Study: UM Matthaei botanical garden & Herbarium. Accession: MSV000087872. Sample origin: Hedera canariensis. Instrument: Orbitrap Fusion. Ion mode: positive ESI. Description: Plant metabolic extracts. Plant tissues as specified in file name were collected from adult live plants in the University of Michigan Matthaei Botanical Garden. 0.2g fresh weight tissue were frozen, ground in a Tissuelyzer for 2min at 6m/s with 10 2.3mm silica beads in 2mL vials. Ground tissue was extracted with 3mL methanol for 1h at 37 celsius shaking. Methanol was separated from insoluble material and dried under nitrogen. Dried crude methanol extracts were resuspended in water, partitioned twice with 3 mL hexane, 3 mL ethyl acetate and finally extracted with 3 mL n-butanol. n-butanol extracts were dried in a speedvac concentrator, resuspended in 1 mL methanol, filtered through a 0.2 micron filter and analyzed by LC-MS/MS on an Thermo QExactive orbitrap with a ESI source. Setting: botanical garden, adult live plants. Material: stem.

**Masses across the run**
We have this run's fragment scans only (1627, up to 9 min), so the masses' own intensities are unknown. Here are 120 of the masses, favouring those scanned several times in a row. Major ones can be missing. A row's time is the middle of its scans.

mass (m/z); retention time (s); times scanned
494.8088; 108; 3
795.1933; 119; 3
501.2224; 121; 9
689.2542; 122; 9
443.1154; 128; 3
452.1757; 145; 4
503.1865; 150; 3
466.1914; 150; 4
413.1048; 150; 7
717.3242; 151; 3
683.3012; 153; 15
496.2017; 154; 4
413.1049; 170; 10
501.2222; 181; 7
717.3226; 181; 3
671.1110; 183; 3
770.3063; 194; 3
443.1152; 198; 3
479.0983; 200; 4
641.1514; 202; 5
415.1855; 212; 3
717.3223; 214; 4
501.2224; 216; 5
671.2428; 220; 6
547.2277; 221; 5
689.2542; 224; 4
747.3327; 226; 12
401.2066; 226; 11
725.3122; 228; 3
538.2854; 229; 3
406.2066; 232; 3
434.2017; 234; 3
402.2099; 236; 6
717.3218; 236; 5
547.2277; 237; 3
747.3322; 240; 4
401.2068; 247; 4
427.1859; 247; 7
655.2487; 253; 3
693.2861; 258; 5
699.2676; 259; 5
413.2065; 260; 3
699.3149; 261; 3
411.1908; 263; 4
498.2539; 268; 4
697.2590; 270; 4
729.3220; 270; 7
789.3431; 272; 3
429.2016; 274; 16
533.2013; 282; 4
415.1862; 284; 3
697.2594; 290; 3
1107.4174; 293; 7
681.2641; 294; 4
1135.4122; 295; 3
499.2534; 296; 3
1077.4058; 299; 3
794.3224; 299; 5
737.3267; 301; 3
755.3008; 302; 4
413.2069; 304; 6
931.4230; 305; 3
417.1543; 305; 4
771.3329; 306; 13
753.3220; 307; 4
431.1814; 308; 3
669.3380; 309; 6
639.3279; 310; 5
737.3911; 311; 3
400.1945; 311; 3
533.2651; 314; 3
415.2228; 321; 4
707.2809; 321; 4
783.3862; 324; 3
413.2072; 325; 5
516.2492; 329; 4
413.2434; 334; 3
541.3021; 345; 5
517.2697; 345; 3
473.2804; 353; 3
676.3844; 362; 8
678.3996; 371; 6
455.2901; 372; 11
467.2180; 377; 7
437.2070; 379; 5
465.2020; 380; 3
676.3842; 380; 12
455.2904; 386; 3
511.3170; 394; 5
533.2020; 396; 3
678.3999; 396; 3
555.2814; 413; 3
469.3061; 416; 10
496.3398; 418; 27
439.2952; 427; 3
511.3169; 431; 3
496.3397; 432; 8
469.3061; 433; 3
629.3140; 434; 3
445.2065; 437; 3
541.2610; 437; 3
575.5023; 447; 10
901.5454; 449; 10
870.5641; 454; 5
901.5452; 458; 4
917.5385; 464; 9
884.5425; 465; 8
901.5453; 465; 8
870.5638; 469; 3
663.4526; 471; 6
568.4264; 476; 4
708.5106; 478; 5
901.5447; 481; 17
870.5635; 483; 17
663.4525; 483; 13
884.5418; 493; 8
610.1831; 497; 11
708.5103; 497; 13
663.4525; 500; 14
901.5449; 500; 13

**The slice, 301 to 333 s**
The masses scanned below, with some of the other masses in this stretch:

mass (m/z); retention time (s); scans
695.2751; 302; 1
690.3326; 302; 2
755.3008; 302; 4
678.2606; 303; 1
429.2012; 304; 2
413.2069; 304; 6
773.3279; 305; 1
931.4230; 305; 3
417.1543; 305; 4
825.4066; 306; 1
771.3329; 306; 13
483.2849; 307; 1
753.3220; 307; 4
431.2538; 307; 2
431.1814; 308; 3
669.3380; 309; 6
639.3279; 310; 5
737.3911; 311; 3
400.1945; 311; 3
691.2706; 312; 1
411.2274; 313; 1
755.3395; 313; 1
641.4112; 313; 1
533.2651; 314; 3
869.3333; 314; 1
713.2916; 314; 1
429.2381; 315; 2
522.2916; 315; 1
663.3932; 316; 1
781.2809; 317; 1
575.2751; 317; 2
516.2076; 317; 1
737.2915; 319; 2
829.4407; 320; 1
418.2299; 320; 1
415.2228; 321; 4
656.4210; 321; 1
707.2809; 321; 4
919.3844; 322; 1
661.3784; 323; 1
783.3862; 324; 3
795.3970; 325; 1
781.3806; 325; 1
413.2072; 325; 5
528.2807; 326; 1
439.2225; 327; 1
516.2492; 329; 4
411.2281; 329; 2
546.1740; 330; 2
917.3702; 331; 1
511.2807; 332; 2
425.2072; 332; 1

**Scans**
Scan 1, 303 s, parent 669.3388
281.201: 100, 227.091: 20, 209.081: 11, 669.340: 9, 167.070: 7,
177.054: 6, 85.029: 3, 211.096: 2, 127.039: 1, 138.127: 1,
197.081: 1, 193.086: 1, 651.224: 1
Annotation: Tentative composition C36H54KO9+. Another ion of the same compound would help confirm this. Much of the strong signal is not assigned to this ion.

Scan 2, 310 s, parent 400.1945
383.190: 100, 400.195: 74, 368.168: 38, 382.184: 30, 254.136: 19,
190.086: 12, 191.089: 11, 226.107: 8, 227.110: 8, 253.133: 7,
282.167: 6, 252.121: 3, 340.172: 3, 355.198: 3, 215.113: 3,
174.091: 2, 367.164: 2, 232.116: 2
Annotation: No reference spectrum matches. Ranked ion formulas (unconfirmed): C17H31NNaO8+ 0.18. Losses from the precursor: H2O to 382.184, CH4O to 368.168, C6H10O4 to 254.136.

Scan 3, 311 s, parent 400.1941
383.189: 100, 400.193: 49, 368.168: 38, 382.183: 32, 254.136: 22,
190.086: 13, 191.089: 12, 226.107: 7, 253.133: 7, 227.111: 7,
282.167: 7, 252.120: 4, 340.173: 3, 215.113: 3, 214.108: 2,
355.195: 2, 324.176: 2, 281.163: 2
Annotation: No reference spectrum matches. No confident formula. Losses from the precursor: H2O to 382.183, CH4O to 368.168, C6H10O4 to 254.136.

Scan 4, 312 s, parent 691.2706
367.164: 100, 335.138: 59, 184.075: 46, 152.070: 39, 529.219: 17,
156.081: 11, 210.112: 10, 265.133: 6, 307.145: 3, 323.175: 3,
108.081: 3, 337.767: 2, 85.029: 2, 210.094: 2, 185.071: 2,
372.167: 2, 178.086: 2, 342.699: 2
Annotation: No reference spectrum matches. No confident formula. Losses from the precursor: C6H10O5 to 529.219, C12H20O10 to 367.164. Fragments with one fitting formula: 156.081 C11H10N+, 152.070 C8H10NO2+.

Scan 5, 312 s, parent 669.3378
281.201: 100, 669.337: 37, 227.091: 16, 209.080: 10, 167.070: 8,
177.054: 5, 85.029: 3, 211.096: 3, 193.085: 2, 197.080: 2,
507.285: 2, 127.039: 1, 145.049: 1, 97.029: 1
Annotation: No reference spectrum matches. Ranked ion formulas (unconfirmed): C36H49N2O10+ 0.10. Fragments with one fitting formula: 167.070 C9H11O3+.

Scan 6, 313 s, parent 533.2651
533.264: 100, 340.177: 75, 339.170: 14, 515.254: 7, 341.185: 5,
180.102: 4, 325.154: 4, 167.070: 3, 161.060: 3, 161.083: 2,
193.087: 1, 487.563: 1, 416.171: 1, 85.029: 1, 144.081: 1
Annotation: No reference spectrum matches. Ranked ion formulas (unconfirmed): C31H37N2O6+ 0.25.

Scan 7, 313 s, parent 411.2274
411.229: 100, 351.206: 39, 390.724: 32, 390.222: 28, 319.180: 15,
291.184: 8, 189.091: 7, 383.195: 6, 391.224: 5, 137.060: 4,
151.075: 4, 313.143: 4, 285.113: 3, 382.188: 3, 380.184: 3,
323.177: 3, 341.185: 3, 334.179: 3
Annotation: Tentative composition C24H31N2O4+.

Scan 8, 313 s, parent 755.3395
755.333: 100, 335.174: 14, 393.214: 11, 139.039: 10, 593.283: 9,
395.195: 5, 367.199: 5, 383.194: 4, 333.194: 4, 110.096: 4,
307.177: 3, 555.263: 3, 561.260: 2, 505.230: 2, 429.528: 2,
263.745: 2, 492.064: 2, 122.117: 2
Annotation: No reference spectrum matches. No confident formula. Fragments with one fitting formula: 139.039 C7H7O3+, 110.096 C7H12N+.

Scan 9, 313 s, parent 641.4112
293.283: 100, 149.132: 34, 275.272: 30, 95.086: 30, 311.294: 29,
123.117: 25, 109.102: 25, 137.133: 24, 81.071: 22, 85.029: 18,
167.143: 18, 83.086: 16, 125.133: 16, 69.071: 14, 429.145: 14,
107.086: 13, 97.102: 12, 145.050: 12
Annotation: Ion C31H61O13+, likely [M+H]+ of C31H60O13; structure open. (p = 0.77).
Fragment ions:
- 81.071 C6H9+
- 83.086 C6H11+
- 85.029 C4H5O2+
- 95.086 C7H11+
- 97.102 C7H13+
- 107.086 C8H11+
- 109.102 C8H13+
- 123.117 C9H15+
- 125.133 C9H17+
- 137.133 C10H17+
- 145.050 C6H9O4+
- 149.132 C11H17+
- 167.143 C11H19O+
- 275.272 C20H35+
- 293.283 C20H37O+
- 311.294 C20H39O2+

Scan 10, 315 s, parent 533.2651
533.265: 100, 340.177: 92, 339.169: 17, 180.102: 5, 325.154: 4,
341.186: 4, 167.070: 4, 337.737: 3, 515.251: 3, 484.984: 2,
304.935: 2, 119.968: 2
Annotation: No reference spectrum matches. Ranked ion formulas (unconfirmed): C31H37N2O6+ 0.11.

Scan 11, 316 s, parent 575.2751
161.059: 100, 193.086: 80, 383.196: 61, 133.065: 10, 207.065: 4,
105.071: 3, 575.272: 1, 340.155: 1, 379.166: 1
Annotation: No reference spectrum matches. Ranked ion formulas (unconfirmed): C33H39N2O7+ 0.23.

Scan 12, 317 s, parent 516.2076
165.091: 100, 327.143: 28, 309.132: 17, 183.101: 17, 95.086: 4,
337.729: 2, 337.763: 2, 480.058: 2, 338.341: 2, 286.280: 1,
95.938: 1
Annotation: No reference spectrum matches. Ranked ion formulas (unconfirmed): C23H34NO12+ 0.46; C24H38NO7S2+ 0.14. Fragments with one fitting formula: 165.091 C10H13O2+.

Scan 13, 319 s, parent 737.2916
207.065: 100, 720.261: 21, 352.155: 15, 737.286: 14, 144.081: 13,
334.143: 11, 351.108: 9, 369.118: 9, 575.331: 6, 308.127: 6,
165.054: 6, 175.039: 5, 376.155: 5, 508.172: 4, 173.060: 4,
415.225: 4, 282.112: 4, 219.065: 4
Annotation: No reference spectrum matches. No confident formula. Fragments with one fitting formula: 144.081 C10H10N+.

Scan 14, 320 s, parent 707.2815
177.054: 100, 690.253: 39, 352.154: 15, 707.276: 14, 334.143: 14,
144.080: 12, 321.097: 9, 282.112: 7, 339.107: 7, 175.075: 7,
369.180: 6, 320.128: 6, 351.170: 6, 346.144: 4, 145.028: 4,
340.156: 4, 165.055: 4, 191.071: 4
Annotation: Ion C37H43N2O12+, likely [M+H]+ of C37H42N2O12; structure open. (p = 0.92). Class: Prenol lipids.
Candidates for C37H42N2O12 [M+H]+, with the chance of each:
- 0.09 C=CC1C(OC2OC(COC(=O)C=Cc3ccc(O)c(OC)c3)C(O)C(O)C2O)OC=C(C(=O)OC)C1CC1NCCc2c1[nH]c1ccccc21 (in silico)
- 0.05 C=CC1C(OC2OC(CO)C(O)C(O)C2OC(=O)C=Cc2ccc(O)c(OC)c2)OC=C(C(=O)OC)C1CC1NCCc2c1[nH]c1ccccc21 (in silico)
- 0.86 other
Fragment ions:
- 144.080 C10H10N+
- 145.028 C9H5O2+
- 175.075 C11H11O2+
- 177.054 C10H9O3+
- 282.112 C17H16NO3+
- 320.128 C20H18NO3+
- 321.097 C16H17O7+
- 334.143 C21H20NO3+
- 339.107 C16H19O8+
- 346.144 C22H20NO3+
- 351.170 C21H23N2O3+
- 352.154 C21H22NO4+
- 369.180 C21H25N2O4+
- 690.253 C37H40NO12+ loss of NH3
- 707.276 precursor

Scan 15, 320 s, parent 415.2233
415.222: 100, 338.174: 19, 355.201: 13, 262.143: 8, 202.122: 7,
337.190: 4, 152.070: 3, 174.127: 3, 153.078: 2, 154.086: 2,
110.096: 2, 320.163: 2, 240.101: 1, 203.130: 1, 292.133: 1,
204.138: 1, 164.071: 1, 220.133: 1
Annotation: Tentative composition C23H31N2O5+. (p = 0.87).
Fragment ions:
- 110.096 C7H12N+
- 152.070 C8H10NO2+
- 153.078 C8H11NO2+•
- 154.086 C8H12NO2+
- 164.071 C9H10NO2+
- 174.127 C12H16N+
- 202.122 C13H16NO+
- 204.138 C13H18NO+
- 220.133 C13H18NO2+
- 240.101 C15H14NO2+
- 262.143 C15H20NO3+
- 320.163 C21H22NO2+
- 337.190 C21H25N2O2+ loss of C2H6O3
- 338.174 C21H24NO3+ loss of C2H7NO2
- 355.201 C21H27N2O3+ loss of C2H4O2
- 415.222 precursor

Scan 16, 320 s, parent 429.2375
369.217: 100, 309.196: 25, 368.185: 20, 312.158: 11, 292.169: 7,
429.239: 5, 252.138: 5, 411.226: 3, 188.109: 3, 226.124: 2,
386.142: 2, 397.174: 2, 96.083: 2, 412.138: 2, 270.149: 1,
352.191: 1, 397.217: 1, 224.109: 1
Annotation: Ion C24H33N2O5+, likely [M+H]+ of C24H32N2O5; structure open. (p = 0.94).
Fragment ions:
- 252.138 C17H18NO+
- 292.169 C20H22NO+
- 309.196 C20H25N2O+
- 312.158 C19H22NO3+
- 368.185 C22H26NO4+ loss of C2H7NO
- 369.217 C22H29N2O3+ loss of C2H4O2
- 429.239 precursor

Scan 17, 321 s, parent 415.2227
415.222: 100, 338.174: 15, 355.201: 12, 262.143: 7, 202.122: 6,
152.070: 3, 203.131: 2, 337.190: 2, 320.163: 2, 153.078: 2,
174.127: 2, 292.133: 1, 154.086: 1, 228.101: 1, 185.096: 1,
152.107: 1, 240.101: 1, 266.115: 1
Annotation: Tentative composition C23H31N2O5+. (p = 0.87).
Fragment ions:
- 152.070 C8H10NO2+
- 152.107 C9H14NO+
- 153.078 C8H11NO2+•
- 154.086 C8H12NO2+
- 174.127 C12H16N+
- 185.096 C13H13O+
- 202.122 C13H16NO+
- 203.131 C13H17NO+•
- 240.101 C15H14NO2+
- 262.143 C15H20NO3+
- 337.190 C21H25N2O2+ loss of C2H6O3
- 338.174 C21H24NO3+ loss of C2H7NO2
- 355.201 C21H27N2O3+ loss of C2H4O2
- 415.222 precursor

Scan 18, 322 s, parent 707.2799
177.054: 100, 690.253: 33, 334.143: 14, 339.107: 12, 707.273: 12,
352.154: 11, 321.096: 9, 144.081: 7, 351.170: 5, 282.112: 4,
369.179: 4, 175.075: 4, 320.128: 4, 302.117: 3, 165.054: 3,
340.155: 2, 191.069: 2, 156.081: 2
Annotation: Ion C37H43N2O12+, likely [M+H]+ of C37H42N2O12; structure open. (p = 0.93). Class: Prenol lipids.
Candidates for C37H42N2O12 [M+H]+, with the chance of each:
- 0.09 C=CC1C(OC2OC(COC(=O)C=Cc3ccc(O)c(OC)c3)C(O)C(O)C2O)OC=C(C(=O)OC)C1CC1NCCc2c1[nH]c1ccccc21 (in silico)
- 0.05 C=CC1C(OC2OC(CO)C(O)C(O)C2OC(=O)C=Cc2ccc(O)c(OC)c2)OC=C(C(=O)OC)C1CC1NCCc2c1[nH]c1ccccc21 (in silico)
- 0.86 other
Fragment ions:
- 144.081 C10H10N+
- 175.075 C11H11O2+
- 177.054 C10H9O3+
- 282.112 C17H16NO3+
- 321.096 C16H17O7+
- 334.143 C21H20NO3+
- 339.107 C16H19O8+
- 351.170 C21H23N2O3+
- 352.154 C21H22NO4+
- 690.253 C37H40NO12+ loss of NH3
- 707.273 precursor

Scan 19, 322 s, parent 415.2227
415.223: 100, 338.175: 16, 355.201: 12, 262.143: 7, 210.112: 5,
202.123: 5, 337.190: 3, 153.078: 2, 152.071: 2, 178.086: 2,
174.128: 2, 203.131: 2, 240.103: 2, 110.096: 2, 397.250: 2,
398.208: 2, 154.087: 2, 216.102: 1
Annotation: Tentative composition C23H31N2O5+. (p = 0.87).
Fragment ions:
- 110.096 C7H12N+
- 152.071 C8H10NO2+
- 153.078 C8H11NO2+•
- 154.087 C8H12NO2+
- 174.128 C12H16N+
- 178.086 C10H12NO2+
- 202.123 C13H16NO+
- 203.131 C13H17NO+•
- 210.112 C11H16NO3+
- 216.102 C13H14NO2+
- 262.143 C15H20NO3+
- 337.190 C21H25N2O2+ loss of C2H6O3
- 338.175 C21H24NO3+ loss of C2H7NO2
- 355.201 C21H27N2O3+ loss of C2H4O2
- 415.223 precursor

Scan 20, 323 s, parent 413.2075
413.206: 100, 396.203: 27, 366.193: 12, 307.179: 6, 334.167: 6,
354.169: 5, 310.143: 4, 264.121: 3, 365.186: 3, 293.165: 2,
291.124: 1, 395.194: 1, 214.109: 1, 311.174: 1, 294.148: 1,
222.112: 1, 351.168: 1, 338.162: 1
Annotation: Ion C23H29N2O5+, likely [M+H]+ of C23H28N2O5; structure open. (p = 0.95).
Fragment ions:
- 293.165 C19H21N2O+
- 307.179 C20H23N2O+
- 310.143 C19H20NO3+
- 334.167 C21H22N2O2+•
- 354.169 C21H24NO4+ loss of C2H5NO
- 365.186 C22H25N2O3+ loss of CH4O2
- 366.193 C22H26N2O3+•
- 396.203 C23H28N2O4+•
- 413.206 precursor

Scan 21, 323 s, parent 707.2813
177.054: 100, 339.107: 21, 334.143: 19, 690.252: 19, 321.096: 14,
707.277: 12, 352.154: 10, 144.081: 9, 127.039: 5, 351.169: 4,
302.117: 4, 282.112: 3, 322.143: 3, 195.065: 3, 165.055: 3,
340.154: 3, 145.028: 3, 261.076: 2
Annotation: Ion C37H43N2O12+, likely [M+H]+ of C37H42N2O12; structure open. (p = 0.93). Class: Prenol lipids.
Candidates for C37H42N2O12 [M+H]+, with the chance of each:
- 0.09 C=CC1C(OC2OC(COC(=O)C=Cc3ccc(O)c(OC)c3)C(O)C(O)C2O)OC=C(C(=O)OC)C1CC1NCCc2c1[nH]c1ccccc21 (in silico)
- 0.05 C=CC1C(OC2OC(CO)C(O)C(O)C2OC(=O)C=Cc2ccc(O)c(OC)c2)OC=C(C(=O)OC)C1CC1NCCc2c1[nH]c1ccccc21 (in silico)
- 0.86 other
Fragment ions:
- 127.039 C6H7O3+
- 144.081 C10H10N+
- 177.054 C10H9O3+
- 321.096 C16H17O7+
- 334.143 C21H20NO3+
- 339.107 C16H19O8+
- 352.154 C21H22NO4+
- 690.252 C37H40NO12+ loss of NH3
- 707.277 precursor

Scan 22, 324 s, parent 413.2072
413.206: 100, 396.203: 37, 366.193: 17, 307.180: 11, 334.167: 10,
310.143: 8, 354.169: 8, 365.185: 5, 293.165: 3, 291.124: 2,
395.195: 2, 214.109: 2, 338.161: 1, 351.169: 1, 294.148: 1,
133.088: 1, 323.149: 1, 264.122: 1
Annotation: Ion C23H29N2O5+, likely [M+H]+ of C23H28N2O5; structure open. (p = 0.95).
Fragment ions:
- 293.165 C19H21N2O+
- 307.180 C20H23N2O+
- 310.143 C19H20NO3+
- 334.167 C21H22N2O2+•
- 354.169 C21H24NO4+ loss of C2H5NO
- 365.185 C22H25N2O3+ loss of CH4O2
- 366.193 C22H26N2O3+•
- 395.195 C23H27N2O4+ loss of H2O
- 396.203 C23H28N2O4+•
- 413.206 precursor

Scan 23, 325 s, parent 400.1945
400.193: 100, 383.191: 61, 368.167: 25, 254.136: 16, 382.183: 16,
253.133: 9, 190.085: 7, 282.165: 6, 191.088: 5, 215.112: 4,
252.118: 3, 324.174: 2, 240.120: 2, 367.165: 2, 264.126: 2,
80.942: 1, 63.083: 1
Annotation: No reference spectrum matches. No confident formula. Losses from the precursor: CH4O to 368.167, C6H10O4 to 254.136.

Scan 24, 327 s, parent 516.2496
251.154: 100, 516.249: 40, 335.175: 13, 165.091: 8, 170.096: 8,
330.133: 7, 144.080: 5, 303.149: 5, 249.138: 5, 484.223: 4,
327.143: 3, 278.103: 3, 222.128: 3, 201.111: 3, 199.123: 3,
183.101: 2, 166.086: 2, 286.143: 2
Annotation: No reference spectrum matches. No confident formula. Fragments with one fitting formula: 170.096 C12H12N+, 165.091 C10H13O2+, 144.080 C10H10N+.

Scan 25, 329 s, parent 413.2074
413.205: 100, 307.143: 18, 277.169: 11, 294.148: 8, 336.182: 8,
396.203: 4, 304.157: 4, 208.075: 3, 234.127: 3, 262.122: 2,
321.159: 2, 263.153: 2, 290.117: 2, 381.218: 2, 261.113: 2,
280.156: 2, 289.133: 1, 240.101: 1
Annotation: Ion C23H29N2O5+, likely [M+H]+ of C23H28N2O5; structure open. A better scan would help confirm this. (p = 0.72).
Fragment ions:
- 208.075 C14H10NO+
- 234.127 C17H16N+
- 240.101 C15H14NO2+
- 262.122 C18H16NO+
- 263.153 C18H19N2+
- 277.169 C19H21N2+
- 294.148 C19H20NO2+
- 304.157 C20H20N2O+•
- 307.143 C19H19N2O2+
- 321.159 C20H21N2O2+ loss of C3H8O3
- 336.182 C21H24N2O2+•
- 396.203 C23H28N2O4+•
- 413.205 precursor

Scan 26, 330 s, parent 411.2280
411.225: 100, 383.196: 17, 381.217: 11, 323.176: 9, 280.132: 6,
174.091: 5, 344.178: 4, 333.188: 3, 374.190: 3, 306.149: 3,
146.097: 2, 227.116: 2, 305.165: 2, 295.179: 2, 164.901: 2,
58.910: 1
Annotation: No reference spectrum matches. No confident formula. Losses from the precursor: CH2O to 381.217. Fragments with one fitting formula: 174.091 C11H12NO+, 146.097 C10H12N+.

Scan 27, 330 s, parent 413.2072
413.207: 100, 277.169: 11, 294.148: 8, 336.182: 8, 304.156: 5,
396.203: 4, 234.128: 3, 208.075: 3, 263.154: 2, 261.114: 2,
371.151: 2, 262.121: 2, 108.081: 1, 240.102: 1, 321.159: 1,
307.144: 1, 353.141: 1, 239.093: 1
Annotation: Ion C23H29N2O5+, likely [M+H]+ of C23H28N2O5; structure open. A better scan would help confirm this. (p = 0.79).
Fragment ions:
- 108.081 C7H10N+
- 208.075 C14H10NO+
- 234.128 C17H16N+
- 239.093 C15H13NO2+•
- 240.102 C15H14NO2+
- 261.114 C18H15NO+•
- 262.121 C18H16NO+
- 263.154 C18H19N2+
- 277.169 C19H21N2+
- 294.148 C19H20NO2+
- 304.156 C20H20N2O+•
- 307.144 C19H19N2O2+
- 321.159 C20H21N2O2+ loss of C3H8O3
- 336.182 C21H24N2O2+•
- 396.203 C23H28N2O4+•
- 413.207 precursor

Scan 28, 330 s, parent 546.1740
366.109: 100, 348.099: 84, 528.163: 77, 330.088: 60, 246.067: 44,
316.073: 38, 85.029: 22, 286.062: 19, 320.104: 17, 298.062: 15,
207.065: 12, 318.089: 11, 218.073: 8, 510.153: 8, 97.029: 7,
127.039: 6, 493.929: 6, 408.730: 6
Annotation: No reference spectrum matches. Ranked ion formulas (unconfirmed): C30H28NO9+ 0.25. Losses from the precursor: H2O to 528.163. Fragments with one fitting formula: 127.039 C6H7O3+, 97.029 C5H5O2+.

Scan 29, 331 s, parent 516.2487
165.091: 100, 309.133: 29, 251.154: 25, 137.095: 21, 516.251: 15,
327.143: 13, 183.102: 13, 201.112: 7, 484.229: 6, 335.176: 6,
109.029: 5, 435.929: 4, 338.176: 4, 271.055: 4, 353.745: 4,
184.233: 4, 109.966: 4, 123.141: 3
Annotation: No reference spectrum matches. No confident formula. Fragments with one fitting formula: 165.091 C10H13O2+, 137.095 C9H13O+, 109.029 C6H5O2+.

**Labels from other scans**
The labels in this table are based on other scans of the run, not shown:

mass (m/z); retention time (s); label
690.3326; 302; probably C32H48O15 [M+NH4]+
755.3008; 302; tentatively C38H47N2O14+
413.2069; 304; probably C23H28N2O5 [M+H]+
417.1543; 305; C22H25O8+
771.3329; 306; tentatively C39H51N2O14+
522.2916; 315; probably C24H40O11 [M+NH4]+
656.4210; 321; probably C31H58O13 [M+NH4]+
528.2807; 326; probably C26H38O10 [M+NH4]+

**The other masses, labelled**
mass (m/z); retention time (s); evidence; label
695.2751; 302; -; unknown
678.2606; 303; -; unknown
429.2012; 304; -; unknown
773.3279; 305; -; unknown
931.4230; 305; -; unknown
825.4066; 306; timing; probably [2M+H]+ of the molecule that gives 413.2069 (C23H28N2O5)
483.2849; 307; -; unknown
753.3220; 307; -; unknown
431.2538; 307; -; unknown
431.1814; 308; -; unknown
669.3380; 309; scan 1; tentatively C36H54KO9+ (the spectrum may be mixed)
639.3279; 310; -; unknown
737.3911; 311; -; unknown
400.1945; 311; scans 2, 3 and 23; unknown
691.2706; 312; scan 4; unknown
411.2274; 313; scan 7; tentatively C24H31N2O4+
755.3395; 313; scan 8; unknown
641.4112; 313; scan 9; probably C31H60O13 [M+H]+
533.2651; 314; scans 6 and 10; unknown
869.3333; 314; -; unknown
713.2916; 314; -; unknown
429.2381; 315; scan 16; probably C24H32N2O5 [M+H]+
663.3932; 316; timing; probably [M+Na]+ of the molecule that gives 641.4112 (C31H60O13)
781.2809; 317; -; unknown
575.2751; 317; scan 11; unknown
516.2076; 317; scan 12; unknown
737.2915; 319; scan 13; unknown
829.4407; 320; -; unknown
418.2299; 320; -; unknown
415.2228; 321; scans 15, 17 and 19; tentatively C23H31N2O5+
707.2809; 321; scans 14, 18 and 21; probably C37H42N2O12 [M+H]+
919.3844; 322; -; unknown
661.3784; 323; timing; probably [M+Na]+ of the molecule that gives 656.4210 (C31H58O13)
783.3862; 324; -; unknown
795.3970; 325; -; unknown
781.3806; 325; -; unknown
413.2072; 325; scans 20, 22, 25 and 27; probably C23H28N2O5 [M+H]+
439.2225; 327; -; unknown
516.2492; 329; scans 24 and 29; unknown
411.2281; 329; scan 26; unknown
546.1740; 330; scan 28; unknown
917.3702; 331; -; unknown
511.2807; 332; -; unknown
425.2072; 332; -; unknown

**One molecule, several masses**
- At 304 s, 2 masses probably come from one molecule, C23H28N2O5: 413.2069 [M+H]+ and 825.4066 [2M+H]+.
- At 313 s, 2 masses probably come from one molecule, C31H60O13: 641.4112 [M+H]+ and 663.3932 [M+Na]+.
- At 321 s, 2 masses probably come from one molecule, C31H58O13: 656.4210 [M+NH4]+ and 661.3784 [M+Na]+.